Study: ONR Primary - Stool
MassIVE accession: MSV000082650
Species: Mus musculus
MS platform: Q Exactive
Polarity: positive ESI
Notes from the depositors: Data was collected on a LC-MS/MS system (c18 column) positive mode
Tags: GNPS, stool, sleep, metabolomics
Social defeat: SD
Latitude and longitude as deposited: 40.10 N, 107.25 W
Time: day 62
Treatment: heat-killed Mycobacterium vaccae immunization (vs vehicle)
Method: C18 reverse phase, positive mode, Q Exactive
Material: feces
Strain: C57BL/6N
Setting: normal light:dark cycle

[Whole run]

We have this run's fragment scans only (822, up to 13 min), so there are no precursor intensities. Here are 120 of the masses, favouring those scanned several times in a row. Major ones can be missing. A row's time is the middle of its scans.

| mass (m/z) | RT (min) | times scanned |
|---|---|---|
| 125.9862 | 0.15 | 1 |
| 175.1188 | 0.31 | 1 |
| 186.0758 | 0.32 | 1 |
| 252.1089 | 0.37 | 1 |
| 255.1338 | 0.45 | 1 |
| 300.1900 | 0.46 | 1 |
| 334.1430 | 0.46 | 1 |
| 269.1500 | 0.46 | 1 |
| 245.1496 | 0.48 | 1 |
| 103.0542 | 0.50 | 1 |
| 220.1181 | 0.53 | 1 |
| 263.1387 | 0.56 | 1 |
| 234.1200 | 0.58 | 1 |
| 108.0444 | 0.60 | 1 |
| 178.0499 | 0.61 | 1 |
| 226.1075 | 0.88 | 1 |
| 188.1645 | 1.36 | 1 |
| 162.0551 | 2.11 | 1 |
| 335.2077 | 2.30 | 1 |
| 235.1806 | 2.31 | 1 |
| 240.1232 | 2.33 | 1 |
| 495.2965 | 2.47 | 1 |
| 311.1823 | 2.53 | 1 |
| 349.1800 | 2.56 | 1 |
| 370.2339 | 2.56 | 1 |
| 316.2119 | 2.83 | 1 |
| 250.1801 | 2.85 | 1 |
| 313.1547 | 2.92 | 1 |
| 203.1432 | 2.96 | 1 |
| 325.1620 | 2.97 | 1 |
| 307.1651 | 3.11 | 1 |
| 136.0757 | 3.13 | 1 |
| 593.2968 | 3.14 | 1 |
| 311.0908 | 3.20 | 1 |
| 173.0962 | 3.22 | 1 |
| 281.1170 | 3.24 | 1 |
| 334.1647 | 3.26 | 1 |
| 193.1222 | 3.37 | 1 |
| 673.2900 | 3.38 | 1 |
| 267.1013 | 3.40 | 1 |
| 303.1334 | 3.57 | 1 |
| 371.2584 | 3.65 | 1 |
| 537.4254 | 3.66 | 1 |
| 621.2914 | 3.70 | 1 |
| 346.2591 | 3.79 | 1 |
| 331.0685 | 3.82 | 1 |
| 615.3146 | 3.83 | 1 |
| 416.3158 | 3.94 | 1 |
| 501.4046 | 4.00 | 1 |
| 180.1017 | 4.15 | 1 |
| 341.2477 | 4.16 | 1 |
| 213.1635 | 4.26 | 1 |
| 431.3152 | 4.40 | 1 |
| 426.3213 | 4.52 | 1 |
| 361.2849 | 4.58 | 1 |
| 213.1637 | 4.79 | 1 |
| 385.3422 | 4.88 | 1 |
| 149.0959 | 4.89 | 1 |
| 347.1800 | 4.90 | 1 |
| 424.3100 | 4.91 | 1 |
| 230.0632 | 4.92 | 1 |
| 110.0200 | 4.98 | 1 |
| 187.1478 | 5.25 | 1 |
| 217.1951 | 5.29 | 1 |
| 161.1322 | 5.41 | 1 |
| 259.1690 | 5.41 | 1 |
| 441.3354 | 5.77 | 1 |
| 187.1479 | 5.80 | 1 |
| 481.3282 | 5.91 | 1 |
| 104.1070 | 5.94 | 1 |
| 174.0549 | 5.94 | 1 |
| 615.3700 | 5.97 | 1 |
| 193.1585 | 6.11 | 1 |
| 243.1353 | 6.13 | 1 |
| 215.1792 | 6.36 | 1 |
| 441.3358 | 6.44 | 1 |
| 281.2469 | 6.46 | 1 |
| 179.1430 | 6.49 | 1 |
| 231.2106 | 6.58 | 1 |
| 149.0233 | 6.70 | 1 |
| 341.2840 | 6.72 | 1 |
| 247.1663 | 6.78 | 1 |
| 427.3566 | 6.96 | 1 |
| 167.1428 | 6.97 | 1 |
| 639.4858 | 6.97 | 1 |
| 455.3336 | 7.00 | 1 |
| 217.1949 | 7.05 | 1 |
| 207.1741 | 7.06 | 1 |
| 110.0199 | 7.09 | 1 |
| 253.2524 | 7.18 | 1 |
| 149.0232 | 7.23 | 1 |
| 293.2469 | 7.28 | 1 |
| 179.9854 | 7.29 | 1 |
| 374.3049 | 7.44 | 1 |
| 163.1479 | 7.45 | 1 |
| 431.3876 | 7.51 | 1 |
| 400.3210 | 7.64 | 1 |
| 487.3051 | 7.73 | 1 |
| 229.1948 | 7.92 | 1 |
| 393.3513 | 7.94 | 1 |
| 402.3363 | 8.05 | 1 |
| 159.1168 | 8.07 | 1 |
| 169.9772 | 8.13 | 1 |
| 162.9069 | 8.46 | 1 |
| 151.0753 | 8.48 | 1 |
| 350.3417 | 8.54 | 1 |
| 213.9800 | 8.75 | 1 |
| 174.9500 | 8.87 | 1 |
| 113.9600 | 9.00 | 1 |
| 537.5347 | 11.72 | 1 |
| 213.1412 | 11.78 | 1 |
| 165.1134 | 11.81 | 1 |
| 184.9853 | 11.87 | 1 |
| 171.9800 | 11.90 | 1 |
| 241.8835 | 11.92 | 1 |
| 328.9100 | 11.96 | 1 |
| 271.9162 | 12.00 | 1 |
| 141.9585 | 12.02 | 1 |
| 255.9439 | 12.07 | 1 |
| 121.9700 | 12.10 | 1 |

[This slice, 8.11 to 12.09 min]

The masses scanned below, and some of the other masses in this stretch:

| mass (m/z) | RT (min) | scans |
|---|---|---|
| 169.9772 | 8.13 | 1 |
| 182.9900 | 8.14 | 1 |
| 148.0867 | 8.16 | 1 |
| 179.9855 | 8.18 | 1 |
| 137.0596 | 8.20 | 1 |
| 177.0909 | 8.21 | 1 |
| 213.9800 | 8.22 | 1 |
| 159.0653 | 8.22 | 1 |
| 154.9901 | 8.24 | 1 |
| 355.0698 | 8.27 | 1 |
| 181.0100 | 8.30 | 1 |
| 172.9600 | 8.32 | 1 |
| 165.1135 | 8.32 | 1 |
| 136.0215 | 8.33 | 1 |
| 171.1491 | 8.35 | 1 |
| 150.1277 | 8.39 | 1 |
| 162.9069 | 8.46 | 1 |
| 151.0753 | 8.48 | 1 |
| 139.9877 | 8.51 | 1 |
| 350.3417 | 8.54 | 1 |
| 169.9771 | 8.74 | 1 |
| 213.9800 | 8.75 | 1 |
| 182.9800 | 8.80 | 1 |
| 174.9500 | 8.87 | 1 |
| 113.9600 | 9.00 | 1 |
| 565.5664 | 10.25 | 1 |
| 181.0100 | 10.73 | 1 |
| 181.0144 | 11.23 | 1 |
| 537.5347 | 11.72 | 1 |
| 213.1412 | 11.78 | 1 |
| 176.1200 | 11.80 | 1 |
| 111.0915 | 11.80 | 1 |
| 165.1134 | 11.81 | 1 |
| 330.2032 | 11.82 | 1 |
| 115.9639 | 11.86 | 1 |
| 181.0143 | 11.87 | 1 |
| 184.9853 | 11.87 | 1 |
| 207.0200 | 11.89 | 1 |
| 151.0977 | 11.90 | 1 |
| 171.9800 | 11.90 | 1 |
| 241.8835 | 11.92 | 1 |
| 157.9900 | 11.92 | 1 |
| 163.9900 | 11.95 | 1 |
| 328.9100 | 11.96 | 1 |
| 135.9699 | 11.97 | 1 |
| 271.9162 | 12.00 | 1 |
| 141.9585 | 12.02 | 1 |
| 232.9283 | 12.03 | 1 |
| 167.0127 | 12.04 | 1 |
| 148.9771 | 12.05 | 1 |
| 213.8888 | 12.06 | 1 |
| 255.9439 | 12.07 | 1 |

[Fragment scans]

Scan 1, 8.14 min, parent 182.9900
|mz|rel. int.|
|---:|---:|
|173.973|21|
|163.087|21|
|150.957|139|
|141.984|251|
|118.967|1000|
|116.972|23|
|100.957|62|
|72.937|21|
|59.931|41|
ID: Reads as inorganic or metal-containing ion.

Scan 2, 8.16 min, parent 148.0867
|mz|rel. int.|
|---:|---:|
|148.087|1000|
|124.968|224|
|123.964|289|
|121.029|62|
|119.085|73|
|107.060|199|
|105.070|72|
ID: Tentative composition C8H10N3+.

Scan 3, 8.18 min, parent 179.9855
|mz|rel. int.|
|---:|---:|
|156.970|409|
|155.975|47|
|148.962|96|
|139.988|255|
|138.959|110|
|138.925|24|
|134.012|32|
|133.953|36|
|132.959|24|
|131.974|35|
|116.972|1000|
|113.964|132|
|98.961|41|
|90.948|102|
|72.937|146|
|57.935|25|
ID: Reads as iron adduct ion (FeC5H6N3O+).

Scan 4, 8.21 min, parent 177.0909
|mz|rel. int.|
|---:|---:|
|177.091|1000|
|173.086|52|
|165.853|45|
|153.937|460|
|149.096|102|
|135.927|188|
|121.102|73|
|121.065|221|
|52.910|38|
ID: The ion is C11H13O2+.

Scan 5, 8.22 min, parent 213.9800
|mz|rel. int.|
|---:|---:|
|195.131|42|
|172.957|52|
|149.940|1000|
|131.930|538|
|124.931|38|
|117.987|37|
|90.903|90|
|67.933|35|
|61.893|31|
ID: Reads as inorganic or metal-containing ion.

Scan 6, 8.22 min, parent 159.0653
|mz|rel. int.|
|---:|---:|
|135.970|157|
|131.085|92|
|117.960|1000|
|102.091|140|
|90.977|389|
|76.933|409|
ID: Reads as inorganic or metal-containing ion.

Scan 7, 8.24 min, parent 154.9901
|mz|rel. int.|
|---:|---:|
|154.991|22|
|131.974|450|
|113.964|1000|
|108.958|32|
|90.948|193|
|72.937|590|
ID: Reads as inorganic or metal-containing ion.

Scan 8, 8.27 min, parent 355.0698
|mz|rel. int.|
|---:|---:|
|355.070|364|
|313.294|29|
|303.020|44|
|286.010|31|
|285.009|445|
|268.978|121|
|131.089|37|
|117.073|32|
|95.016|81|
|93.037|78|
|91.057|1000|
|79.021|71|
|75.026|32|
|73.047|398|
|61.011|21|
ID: Reads as siloxane background ion.

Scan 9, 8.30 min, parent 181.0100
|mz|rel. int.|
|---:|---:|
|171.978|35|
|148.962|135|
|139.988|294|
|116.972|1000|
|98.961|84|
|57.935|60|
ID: Reads as inorganic or metal-containing ion.

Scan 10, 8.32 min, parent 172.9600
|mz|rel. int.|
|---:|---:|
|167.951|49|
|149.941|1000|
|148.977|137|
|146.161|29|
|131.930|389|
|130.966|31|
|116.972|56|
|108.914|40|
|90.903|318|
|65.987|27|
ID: Reads as inorganic or metal-containing ion.

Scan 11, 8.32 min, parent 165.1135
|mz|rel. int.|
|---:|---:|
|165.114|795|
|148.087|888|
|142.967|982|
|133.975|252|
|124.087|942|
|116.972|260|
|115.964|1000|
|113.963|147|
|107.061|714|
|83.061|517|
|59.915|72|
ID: Tentative composition C8H13N4+.
Assigned peaks: 165.114 = C8H13N4+ (precursor); 148.087 = C8H10N3+; 124.087 = C6H10N3+; 107.061 = C6H7N2+; 83.061 = C4H7N2+

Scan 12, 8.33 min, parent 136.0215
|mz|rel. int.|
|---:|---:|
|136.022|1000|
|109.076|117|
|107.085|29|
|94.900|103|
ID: Tentative composition C7H6NS+.

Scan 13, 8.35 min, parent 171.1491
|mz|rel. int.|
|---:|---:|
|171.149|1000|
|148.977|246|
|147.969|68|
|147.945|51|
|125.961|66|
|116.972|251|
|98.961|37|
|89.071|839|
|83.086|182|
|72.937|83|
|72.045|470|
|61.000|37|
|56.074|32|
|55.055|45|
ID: Tentatively 3-Cyclohexyl-1,1-dimethylurea, CN(C)C(=O)NC1CCCCC1 (C9H18N2O, [M+H]+).
Assigned peaks: 171.149 = C9H19N2O+ (precursor); 89.071 = C3H9N2O+; 83.086 = C6H11+; 72.045 = C3H6NO+; 55.055 = C4H7+
Chance of each structure for C9H18N2O [M+H]+: 58% 3-Cyclohexyl-1,1-dimethylurea, CN(C)C(=O)NC1CCCCC1; 42% other

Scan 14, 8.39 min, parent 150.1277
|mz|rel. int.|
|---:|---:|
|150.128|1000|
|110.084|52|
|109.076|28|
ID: The ion is C10H16N+. A better scan would help confirm this.

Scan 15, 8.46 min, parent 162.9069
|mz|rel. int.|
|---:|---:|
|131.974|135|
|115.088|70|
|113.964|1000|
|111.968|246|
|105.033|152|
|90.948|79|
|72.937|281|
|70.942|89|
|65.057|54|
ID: Reads as inorganic or metal-containing ion.

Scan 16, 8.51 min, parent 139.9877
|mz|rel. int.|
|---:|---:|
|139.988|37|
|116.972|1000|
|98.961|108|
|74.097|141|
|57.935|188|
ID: Reads as inorganic or metal-containing ion.

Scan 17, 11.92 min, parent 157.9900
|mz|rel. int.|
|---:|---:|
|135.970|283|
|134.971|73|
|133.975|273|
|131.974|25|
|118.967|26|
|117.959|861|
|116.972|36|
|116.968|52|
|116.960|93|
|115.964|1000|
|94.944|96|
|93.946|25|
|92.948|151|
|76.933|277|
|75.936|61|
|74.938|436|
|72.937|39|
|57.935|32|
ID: Reads as inorganic or metal-containing ion.

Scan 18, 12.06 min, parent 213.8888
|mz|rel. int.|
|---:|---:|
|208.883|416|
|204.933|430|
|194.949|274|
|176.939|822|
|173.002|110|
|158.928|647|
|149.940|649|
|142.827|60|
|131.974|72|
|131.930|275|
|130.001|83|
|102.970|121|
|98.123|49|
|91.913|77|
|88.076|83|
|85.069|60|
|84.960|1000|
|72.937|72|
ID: Reads as inorganic or metal-containing ion.

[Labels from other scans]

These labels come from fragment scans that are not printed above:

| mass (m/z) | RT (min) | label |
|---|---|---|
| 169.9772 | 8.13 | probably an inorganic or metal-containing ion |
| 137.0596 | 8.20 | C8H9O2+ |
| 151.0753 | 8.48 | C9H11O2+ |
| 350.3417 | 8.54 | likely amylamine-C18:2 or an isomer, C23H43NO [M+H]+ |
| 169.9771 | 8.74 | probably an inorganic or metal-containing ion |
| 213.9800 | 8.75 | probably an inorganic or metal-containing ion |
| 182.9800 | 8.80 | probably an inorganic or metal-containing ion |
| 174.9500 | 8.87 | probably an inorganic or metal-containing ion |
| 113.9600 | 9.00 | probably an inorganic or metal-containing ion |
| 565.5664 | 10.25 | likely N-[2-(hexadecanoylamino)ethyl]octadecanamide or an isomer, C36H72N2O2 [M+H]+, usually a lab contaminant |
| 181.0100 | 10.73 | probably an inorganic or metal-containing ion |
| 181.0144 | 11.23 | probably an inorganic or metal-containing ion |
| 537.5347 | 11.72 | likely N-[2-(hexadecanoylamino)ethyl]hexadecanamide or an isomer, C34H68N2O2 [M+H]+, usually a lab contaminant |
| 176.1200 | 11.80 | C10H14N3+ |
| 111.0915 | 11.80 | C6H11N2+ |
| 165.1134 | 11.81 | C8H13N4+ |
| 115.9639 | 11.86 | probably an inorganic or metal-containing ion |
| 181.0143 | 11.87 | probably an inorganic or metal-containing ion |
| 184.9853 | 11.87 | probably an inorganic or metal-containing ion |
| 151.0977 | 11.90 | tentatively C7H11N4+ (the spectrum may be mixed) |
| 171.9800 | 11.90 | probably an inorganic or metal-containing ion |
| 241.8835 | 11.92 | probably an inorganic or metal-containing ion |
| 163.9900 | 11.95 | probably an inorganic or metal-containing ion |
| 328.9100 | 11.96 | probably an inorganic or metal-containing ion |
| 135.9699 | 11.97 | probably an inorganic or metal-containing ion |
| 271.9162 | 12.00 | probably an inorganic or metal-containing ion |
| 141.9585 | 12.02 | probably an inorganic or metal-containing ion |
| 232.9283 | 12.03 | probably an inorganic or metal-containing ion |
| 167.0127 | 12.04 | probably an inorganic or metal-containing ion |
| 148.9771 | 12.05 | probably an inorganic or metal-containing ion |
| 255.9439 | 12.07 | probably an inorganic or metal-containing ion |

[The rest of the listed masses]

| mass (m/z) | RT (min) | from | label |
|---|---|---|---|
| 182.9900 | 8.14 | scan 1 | probably an inorganic or metal-containing ion |
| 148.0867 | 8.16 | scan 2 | tentatively C8H10N3+ |
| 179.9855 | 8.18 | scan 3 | probably an iron adduct ion |
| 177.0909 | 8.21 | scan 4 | probably C11H13O2+ |
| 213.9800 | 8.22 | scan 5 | probably an inorganic or metal-containing ion |
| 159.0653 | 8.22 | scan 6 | probably an inorganic or metal-containing ion |
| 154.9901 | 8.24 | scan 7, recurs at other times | probably an inorganic or metal-containing ion (perhaps background, or a peak's tail) |
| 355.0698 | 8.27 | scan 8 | probably a siloxane background ion |
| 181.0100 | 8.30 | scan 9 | probably an inorganic or metal-containing ion |
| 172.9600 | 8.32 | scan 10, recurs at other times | probably an inorganic or metal-containing ion (perhaps background, or a peak's tail) |
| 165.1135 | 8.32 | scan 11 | tentatively C8H13N4+ |
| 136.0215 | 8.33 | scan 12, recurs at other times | tentatively C7H6NS+ (perhaps background, or a peak's tail) |
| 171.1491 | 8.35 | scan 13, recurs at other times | tentatively 3-Cyclohexyl-1,1-dimethylurea, C9H18N2O [M+H]+ (perhaps background, or a peak's tail) |
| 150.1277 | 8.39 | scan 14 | probably C10H16N+ |
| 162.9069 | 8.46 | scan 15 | probably an inorganic or metal-containing ion |
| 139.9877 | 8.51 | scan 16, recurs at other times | probably an inorganic or metal-containing ion (perhaps background, or a peak's tail) |
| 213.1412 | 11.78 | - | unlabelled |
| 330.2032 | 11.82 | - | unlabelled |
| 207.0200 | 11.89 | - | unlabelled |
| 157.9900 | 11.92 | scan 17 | probably an inorganic or metal-containing ion |
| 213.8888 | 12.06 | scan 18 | probably an inorganic or metal-containing ion |